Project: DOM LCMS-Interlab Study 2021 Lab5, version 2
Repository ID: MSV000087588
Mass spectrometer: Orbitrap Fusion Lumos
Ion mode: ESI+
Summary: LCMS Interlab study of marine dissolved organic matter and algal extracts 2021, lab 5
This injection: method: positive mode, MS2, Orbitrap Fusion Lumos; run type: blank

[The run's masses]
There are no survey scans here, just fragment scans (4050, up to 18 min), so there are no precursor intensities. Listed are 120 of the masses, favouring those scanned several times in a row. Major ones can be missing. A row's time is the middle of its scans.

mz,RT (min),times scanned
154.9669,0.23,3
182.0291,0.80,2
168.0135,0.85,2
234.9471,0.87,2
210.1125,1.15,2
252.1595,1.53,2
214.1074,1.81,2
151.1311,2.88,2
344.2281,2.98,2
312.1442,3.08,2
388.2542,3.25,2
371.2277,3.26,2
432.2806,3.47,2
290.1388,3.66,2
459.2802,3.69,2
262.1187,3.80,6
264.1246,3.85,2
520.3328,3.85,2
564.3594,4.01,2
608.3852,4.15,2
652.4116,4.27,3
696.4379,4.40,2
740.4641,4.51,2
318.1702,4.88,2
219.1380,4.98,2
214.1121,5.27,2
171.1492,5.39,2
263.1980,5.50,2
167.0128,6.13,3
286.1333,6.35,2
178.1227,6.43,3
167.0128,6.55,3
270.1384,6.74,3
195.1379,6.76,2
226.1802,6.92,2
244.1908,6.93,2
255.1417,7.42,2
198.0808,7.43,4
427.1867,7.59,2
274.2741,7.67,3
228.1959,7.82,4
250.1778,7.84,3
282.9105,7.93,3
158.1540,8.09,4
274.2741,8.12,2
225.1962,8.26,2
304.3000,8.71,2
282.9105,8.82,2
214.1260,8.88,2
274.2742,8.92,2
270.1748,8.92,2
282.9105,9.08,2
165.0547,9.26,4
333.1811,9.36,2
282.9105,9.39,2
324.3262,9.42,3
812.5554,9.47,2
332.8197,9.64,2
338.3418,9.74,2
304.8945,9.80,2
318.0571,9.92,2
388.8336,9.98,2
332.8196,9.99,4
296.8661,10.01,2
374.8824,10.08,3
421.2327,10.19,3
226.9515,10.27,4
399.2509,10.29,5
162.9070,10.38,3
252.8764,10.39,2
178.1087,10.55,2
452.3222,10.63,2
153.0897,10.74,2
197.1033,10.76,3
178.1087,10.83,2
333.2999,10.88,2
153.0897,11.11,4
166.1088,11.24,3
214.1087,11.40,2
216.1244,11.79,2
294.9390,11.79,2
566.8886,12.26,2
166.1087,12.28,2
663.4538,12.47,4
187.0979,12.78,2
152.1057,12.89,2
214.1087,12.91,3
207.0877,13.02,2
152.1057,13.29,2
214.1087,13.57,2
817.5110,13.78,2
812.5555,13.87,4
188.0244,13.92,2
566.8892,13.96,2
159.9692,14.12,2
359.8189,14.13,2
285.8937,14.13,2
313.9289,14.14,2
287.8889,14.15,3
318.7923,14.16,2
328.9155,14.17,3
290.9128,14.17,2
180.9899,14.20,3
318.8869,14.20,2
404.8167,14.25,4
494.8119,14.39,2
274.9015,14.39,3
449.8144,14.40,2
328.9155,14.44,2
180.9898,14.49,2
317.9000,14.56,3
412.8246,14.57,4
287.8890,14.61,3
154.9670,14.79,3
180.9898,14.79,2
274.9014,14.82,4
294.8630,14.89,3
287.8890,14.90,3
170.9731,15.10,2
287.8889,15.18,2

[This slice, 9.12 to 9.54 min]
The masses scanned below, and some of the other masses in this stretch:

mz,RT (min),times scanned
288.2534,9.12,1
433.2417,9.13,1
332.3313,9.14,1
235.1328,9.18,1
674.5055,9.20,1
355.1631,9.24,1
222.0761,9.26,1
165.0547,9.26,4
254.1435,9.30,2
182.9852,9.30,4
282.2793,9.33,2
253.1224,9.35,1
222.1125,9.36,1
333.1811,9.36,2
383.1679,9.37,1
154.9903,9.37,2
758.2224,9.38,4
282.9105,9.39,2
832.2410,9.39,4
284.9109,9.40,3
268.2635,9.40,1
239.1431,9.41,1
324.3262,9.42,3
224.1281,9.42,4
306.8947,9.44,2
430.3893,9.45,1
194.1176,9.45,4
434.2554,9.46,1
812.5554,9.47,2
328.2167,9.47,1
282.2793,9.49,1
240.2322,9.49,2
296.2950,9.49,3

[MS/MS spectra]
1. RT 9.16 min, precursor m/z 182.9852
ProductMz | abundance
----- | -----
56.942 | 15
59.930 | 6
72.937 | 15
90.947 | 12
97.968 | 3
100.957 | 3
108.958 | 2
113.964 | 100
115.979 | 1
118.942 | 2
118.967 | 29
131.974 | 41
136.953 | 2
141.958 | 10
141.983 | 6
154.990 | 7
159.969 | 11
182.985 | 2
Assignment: Likely inorganic or metal-containing ion.

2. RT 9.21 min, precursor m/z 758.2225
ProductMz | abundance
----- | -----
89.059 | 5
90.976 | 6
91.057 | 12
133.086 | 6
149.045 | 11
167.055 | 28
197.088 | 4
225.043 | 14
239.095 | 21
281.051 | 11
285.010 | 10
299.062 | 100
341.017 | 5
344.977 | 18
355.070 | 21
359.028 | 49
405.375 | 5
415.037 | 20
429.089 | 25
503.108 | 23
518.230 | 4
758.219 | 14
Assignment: Fragments with one fitting formula: 149.045 C5H9O5+, 133.086 C6H13O3+, 89.059 C4H9O2+. No formula scored well. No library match.

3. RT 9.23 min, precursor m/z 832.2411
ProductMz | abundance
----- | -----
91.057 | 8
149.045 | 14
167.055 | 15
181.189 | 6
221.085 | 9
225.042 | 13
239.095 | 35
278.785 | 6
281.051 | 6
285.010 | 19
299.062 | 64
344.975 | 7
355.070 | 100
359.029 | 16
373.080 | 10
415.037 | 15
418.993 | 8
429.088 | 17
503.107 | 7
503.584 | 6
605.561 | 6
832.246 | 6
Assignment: Likely siloxane background ion.

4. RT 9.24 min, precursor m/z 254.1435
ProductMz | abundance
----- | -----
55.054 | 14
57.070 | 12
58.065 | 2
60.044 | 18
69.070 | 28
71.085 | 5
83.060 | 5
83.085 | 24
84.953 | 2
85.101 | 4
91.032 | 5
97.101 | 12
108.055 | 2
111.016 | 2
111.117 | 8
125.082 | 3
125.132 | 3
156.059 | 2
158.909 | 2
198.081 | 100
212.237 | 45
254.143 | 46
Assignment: [M+H]+ of C11H19N5S, probably Irgarol, CSc1nc(NC2CC2)nc(NC(C)(C)C)n1. Likely class: Triazines.
Assigned peaks:
- 55.054 C4H7+
- 57.070 C4H9+ (piece *C(C)(C)C)
- 69.070 C5H9+
- 71.085 C5H11+
- 83.060 C4H7N2+
- 83.085 C6H11+
- 91.032 C2H7N2S+
- 97.101 C7H13+
- 111.117 C8H15+
- 198.081 C7H12N5S+ (piece *Nc1nc(NC2CC2)nc(SC)n1)
- 254.143 C11H20N5S+ (precursor)
Chance of each structure for C11H19N5S [M+H]+:
- Irgarol, CSc1nc(NC2CC2)nc(NC(C)(C)C)n1: 0.75
- other: 0.25

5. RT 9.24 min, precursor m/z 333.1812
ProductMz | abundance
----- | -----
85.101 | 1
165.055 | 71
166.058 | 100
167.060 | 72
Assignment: Tentative composition C18H25N2O4+.
Assigned peaks:
- 165.055 C9H9O3+
- 167.060 C11H7N2+

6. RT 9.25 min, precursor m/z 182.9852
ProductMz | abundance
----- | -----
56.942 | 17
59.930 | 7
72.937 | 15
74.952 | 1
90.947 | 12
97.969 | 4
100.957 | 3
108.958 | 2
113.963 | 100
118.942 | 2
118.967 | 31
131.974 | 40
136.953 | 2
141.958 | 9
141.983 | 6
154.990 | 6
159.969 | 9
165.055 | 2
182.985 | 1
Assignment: Likely inorganic or metal-containing ion.

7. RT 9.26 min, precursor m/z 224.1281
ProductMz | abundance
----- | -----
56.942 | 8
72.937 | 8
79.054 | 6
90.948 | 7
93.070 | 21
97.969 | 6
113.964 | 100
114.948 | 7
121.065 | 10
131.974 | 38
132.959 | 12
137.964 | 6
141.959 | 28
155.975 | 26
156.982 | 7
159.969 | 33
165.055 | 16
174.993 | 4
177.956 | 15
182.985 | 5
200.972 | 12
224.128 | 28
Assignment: Tentative composition C12H18NO3+. A better scan would help confirm this. Much of the strong signal is not assigned to this ion.

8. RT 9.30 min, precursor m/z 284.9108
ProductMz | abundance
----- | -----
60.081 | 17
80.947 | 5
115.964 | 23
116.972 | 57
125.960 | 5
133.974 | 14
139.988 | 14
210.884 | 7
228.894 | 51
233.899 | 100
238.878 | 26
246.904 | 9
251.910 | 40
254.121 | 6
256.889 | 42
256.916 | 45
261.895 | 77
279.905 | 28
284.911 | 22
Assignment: Likely inorganic or metal-containing ion.

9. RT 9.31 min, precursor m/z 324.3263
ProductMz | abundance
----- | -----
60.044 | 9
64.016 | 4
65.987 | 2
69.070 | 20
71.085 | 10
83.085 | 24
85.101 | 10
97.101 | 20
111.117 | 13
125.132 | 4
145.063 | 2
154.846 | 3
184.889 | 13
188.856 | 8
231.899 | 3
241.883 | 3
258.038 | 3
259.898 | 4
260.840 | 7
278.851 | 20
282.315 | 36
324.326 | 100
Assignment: The ion is C21H42NO+.
Assigned peaks:
- 60.044 C2H6NO+
- 69.070 C5H9+
- 71.085 C5H11+
- 83.085 C6H11+
- 85.101 C6H13+
- 97.101 C7H13+
- 111.117 C8H15+
- 125.132 C9H17+
- 282.315 C19H40N+ (loss of C2H2O)
- 324.326 C21H42NO+ (precursor)

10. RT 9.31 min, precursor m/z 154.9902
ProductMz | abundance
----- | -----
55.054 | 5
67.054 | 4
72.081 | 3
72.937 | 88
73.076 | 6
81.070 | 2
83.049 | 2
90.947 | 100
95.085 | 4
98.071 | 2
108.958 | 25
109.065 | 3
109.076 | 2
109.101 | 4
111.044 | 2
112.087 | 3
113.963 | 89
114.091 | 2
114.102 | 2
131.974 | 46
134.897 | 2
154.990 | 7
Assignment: Likely inorganic or metal-containing ion.

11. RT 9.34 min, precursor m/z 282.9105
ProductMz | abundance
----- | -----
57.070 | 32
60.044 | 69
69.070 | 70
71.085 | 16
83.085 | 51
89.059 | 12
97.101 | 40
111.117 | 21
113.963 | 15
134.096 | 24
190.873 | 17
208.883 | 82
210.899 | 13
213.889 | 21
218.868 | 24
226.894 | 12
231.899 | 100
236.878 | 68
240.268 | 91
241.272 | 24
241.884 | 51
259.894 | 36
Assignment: Fragments with one fitting formula: 71.085 C5H11+, 69.070 C5H9+, 60.044 C2H6NO+, 57.070 C4H9+. No formula scored well. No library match.

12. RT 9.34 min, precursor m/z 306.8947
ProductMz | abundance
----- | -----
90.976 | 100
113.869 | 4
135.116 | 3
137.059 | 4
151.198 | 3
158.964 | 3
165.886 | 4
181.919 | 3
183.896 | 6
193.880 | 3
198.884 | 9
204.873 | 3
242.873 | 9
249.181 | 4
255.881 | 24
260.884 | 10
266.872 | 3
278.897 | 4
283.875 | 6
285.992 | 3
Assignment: Likely inorganic or metal-containing ion.

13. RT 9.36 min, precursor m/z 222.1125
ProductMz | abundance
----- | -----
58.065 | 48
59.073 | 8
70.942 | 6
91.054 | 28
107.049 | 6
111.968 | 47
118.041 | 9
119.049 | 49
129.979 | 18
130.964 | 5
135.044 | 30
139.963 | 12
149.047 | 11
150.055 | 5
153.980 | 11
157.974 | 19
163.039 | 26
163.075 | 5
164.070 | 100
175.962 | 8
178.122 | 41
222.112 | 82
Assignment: The ion is C12H16NO3+.
Assigned peaks:
- 58.065 C3H8N+
- 91.054 C7H7+
- 107.049 C7H7O+
- 119.049 C8H7O+
- 135.044 C8H7O2+ (loss of C4H9NO)
- 149.047 C8H7NO2+•
- 150.055 C8H8NO2+ (loss of C4H8O)
- 163.039 C9H7O3+ (loss of C3H9N)
- 163.075 C10H11O2+ (loss of C2H5NO)
- 164.070 C9H10NO2+ (loss of C3H6O)
- 178.122 C11H16NO+ (loss of CO2)
- 222.112 C12H16NO3+ (precursor)

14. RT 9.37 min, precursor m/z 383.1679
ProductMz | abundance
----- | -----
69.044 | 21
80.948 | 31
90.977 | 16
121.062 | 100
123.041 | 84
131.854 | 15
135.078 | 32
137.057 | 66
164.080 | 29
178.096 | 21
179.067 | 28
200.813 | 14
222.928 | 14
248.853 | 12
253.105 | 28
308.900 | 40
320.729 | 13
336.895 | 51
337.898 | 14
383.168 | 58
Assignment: Fragments with one fitting formula: 69.044 C3H5N2+. Formula candidates: C17H28NaO8+ 0.34. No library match.

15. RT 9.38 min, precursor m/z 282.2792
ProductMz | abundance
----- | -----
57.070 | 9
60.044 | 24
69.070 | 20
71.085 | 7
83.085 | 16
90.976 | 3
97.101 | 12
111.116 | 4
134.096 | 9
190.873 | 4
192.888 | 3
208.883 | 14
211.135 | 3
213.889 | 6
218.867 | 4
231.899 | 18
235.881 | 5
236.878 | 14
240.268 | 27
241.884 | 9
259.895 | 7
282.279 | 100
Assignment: The ion is C18H36NO+.
Assigned peaks:
- 57.070 C4H9+
- 60.044 C2H6NO+
- 69.070 C5H9+
- 71.085 C5H11+
- 83.085 C6H11+
- 97.101 C7H13+
- 111.116 C8H15+
- 240.268 C16H34N+ (loss of C2H2O)
- 282.279 C18H36NO+ (precursor)
Chance of each structure:
- CCCCCCC=CCCCCCCCCNC(C)=O as [M+H]+ (in silico): 0.09
- N-[(2S,3R)-3-hydroxyhexadecan-2-yl]acetamide, CCCCCCCCCCCCCC(O)C(C)NC(C)=O as [M+H-H2O]+: 0.03
- other: 0.88

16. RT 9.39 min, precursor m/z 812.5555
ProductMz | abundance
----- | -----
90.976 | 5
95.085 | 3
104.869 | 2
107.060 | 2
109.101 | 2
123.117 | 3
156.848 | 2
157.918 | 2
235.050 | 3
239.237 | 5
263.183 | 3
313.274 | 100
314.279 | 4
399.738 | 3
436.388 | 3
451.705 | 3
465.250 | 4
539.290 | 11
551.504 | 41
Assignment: Fragments are those of a sulfoquinovosyldiacylglycerol. Mass fits SQDG 16:0_16:0, C41H78O12S, as [M+NH4]+.
Assigned peaks:
- 239.237 C16H31O+
- 313.274 C19H37O3+
- 551.504 C35H67O4+

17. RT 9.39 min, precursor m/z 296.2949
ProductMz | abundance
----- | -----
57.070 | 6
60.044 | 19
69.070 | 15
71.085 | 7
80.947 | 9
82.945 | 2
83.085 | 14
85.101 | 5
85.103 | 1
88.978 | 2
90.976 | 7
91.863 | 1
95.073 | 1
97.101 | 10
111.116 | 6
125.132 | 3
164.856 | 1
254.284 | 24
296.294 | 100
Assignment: The ion is C19H38NO+.
Assigned peaks:
- 57.070 C4H9+
- 60.044 C2H6NO+
- 69.070 C5H9+
- 71.085 C5H11+
- 83.085 C6H11+
- 85.101 C6H13+
- 97.101 C7H13+
- 111.116 C8H15+
- 125.132 C9H17+
- 254.284 C17H36N+ (loss of C2H2O)
- 296.294 C19H38NO+ (precursor)

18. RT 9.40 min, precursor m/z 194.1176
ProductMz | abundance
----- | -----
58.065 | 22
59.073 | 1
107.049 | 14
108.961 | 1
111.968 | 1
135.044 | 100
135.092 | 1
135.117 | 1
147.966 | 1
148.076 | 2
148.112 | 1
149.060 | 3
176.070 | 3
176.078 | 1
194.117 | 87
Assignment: C11H16NO2+; most likely C11H16NO2 as [M]+. No structure assigned.
Assigned peaks:
- 58.065 C3H8N+
- 107.049 C7H7O+ (loss of C4H9NO)
- 135.044 C8H7O2+ (loss of C3H9N)
- 194.117 C11H16NO2+ (precursor)
Chance of each structure for C11H16NO2 [M]+:
- (4-carboxyphenyl)methyl-trimethylazanium, C[N+](C)(C)Cc1ccc(C(=O)O)cc1: 0.57
- (3-carboxyphenyl)methyl-trimethylazanium, C[N+](C)(C)Cc1cccc(C(=O)O)c1: 0.06
- other: 0.37

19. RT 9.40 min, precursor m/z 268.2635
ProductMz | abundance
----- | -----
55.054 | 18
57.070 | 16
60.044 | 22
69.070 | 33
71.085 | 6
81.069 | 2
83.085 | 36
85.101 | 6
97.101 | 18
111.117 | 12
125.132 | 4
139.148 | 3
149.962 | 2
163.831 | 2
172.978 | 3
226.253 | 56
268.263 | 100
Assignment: C17H34NO+; most likely C17H33NO as [M+H]+. No structure assigned.
Assigned peaks:
- 55.054 C4H7+
- 57.070 C4H9+
- 60.044 C2H6NO+
- 69.070 C5H9+
- 71.085 C5H11+
- 81.069 C6H9+
- 83.085 C6H11+
- 85.101 C6H13+
- 97.101 C7H13+
- 111.117 C8H15+
- 125.132 C9H17+
- 139.148 C10H19+
- 226.253 C15H32N+ (loss of C2H2O)
- 268.263 C17H34NO+ (precursor)
Chance of each structure for C17H33NO [M+H]+:
- N-[(E)-pentadec-2-enyl]acetamide, CCCCCCCCCCCCC=CCNC(C)=O: 0.26
- other: 0.74

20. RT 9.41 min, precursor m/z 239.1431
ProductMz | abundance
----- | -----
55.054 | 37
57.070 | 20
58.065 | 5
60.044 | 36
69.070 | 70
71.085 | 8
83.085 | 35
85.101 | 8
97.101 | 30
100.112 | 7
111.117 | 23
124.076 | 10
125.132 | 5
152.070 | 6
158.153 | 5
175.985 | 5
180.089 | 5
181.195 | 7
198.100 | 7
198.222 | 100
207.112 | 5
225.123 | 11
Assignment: Fragments with one fitting formula: 100.112 C6H14N+, 85.101 C6H13+, 71.085 C5H11+, 69.070 C5H9+, 60.044 C2H6NO+, 58.065 C3H8N+, 57.070 C4H9+, 55.054 C4H7+. No formula scored well. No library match.

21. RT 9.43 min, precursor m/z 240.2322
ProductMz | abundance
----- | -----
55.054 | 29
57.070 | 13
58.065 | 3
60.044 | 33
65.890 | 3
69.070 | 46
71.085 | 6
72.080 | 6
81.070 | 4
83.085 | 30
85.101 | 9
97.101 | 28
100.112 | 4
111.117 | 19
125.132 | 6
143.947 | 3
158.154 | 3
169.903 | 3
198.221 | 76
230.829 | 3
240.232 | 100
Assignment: The ion is C15H30NO+.
Assigned peaks:
- 55.054 C4H7+
- 57.070 C4H9+
- 58.065 C3H8N+
- 60.044 C2H6NO+
- 69.070 C5H9+
- 71.085 C5H11+
- 72.080 C4H10N+
- 81.070 C6H9+
- 83.085 C6H11+
- 85.101 C6H13+
- 97.101 C7H13+
- 100.112 C6H14N+
- 111.117 C8H15+
- 125.132 C9H17+
- 198.221 C13H28N+ (loss of C2H2O)
- 240.232 C15H30NO+ (precursor)

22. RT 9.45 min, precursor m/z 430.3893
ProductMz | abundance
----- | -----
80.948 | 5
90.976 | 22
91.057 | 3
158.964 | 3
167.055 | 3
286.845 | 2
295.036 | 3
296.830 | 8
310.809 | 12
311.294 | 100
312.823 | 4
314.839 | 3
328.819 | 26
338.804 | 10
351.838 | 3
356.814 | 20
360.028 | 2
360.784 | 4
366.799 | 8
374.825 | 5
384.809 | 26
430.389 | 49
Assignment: Tentative composition C25H52NO4+.

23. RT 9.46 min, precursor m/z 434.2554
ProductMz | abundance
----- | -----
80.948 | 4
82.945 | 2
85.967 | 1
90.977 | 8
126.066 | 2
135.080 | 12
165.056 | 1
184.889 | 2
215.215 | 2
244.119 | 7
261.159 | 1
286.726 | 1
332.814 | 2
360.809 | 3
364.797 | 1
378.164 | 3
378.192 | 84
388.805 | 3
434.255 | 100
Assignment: Tentative composition C25H32N5O2+.
Assigned peaks:
- 135.080 C9H11O+
- 244.119 C12H14N5O+
- 378.192 C21H24N5O2+ (loss of C4H8)
- 434.255 C25H32N5O2+ (precursor)

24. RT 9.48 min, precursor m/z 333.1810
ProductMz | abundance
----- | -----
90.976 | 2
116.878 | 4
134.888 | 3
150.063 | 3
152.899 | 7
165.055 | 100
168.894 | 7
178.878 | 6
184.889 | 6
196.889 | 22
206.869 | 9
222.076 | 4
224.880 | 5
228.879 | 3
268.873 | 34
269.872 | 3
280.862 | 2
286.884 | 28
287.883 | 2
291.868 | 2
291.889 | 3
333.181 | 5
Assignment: [M+H]+ of C18H24N2O4: Isoxaben, CCC(C)(CC)c1cc(NC(=O)c2c(OC)cccc2OC)on1, or an isomer much like it.
Assigned peaks:
- 165.055 C9H9O3+
- 222.076 C11H12NO4+
- 333.181 C18H25N2O4+ (precursor)
Chance of each structure for C18H24N2O4 [M+H]+:
- Isoxaben, CCC(C)(CC)c1cc(NC(=O)c2c(OC)cccc2OC)on1: 0.31
- other: 0.69

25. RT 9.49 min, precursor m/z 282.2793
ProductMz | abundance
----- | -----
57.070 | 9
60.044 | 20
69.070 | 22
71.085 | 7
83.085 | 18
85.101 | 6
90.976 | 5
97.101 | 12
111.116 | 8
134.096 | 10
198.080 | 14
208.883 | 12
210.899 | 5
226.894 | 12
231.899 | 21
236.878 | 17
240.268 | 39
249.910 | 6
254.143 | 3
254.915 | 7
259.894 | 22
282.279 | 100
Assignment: The ion is C18H36NO+.
Assigned peaks:
- 57.070 C4H9+
- 60.044 C2H6NO+
- 69.070 C5H9+
- 71.085 C5H11+
- 83.085 C6H11+
- 85.101 C6H13+
- 97.101 C7H13+
- 111.116 C8H15+
- 240.268 C16H34N+ (loss of C2H2O)
- 282.279 C18H36NO+ (precursor)
Chance of each structure:
- CCCCCCC=CCCCCCCCCNC(C)=O as [M+H]+ (in silico): 0.09
- N-[(2S,3R)-3-hydroxyhexadecan-2-yl]acetamide, CCCCCCCCCCCCCC(O)C(C)NC(C)=O as [M+H-H2O]+: 0.03
- other: 0.88

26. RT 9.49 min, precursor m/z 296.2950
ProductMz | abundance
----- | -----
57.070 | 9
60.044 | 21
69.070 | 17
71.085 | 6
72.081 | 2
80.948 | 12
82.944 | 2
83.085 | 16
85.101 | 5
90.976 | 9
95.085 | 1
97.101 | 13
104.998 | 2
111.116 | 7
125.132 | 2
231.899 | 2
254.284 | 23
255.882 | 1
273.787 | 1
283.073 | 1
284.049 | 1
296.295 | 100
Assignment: The ion is C19H38NO+.
Assigned peaks:
- 57.070 C4H9+
- 60.044 C2H6NO+
- 69.070 C5H9+
- 71.085 C5H11+
- 72.081 C4H10N+
- 83.085 C6H11+
- 85.101 C6H13+
- 95.085 C7H11+
- 97.101 C7H13+
- 111.116 C8H15+
- 125.132 C9H17+
- 254.284 C17H36N+ (loss of C2H2O)
- 296.295 C19H38NO+ (precursor)

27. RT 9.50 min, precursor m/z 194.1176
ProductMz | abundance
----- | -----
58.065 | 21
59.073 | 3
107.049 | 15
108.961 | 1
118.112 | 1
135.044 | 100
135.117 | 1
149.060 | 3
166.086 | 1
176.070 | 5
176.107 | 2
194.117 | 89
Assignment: C11H16NO2+; most likely C11H16NO2 as [M]+. No structure assigned.
Assigned peaks:
- 58.065 C3H8N+
- 107.049 C7H7O+ (loss of C4H9NO)
- 135.044 C8H7O2+ (loss of C3H9N)
- 194.117 C11H16NO2+ (precursor)
Chance of each structure for C11H16NO2 [M]+:
- (4-carboxyphenyl)methyl-trimethylazanium, C[N+](C)(C)Cc1ccc(C(=O)O)cc1: 0.57
- (3-carboxyphenyl)methyl-trimethylazanium, C[N+](C)(C)Cc1cccc(C(=O)O)c1: 0.06
- other: 0.37

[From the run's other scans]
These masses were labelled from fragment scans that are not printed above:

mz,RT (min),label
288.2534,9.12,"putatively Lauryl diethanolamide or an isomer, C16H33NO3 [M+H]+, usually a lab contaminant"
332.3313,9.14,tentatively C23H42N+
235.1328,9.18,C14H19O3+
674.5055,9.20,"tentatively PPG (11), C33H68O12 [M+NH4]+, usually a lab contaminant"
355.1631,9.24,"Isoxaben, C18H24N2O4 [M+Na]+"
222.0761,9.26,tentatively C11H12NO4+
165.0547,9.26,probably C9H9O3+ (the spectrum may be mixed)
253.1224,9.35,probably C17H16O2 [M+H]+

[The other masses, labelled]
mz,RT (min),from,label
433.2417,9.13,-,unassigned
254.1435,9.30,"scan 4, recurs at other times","likely Irgarol, C11H19N5S [M+H]+ (perhaps background, or a peak's tail)"
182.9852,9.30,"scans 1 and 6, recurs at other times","probably an inorganic or metal-containing ion (perhaps background, or a peak's tail)"
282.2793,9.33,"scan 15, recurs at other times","C18H36NO+ (perhaps background, or a peak's tail)"
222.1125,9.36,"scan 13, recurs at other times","C12H16NO3+ (perhaps background, or a peak's tail)"
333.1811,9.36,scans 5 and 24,"Isoxaben or an isomer, C18H24N2O4 [M+H]+"
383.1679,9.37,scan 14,unassigned
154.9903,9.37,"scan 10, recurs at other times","probably an inorganic or metal-containing ion (perhaps background, or a peak's tail)"
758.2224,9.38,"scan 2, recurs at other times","unassigned (perhaps background, or a peak's tail)"
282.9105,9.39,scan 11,unassigned
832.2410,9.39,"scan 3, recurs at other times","probably a siloxane background ion (perhaps background, or a peak's tail)"
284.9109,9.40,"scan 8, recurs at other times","probably an inorganic or metal-containing ion (perhaps background, or a peak's tail)"
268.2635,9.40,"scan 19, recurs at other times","probably C17H33NO [M+H]+ (perhaps background, or a peak's tail)"
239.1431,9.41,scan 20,unassigned
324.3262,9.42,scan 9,C21H42NO+
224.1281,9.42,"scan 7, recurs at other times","tentatively C12H18NO3+ (the spectrum may be mixed) (perhaps background, or a peak's tail)"
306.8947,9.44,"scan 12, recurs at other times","probably an inorganic or metal-containing ion (perhaps background, or a peak's tail)"
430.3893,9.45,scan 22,tentatively C25H52NO4+
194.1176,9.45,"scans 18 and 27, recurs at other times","probably C11H16NO2 [M]+ (perhaps background, or a peak's tail)"
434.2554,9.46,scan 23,tentatively C25H32N5O2+
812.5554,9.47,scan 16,"SQDG 16:0_16:0, C41H78O12S [M+NH4]+"
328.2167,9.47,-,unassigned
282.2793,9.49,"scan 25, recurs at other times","C18H36NO+ (perhaps background, or a peak's tail)"
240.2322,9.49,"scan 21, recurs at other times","C15H30NO+ (perhaps background, or a peak's tail)"
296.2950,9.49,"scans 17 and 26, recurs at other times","C19H38NO+ (perhaps background, or a peak's tail)"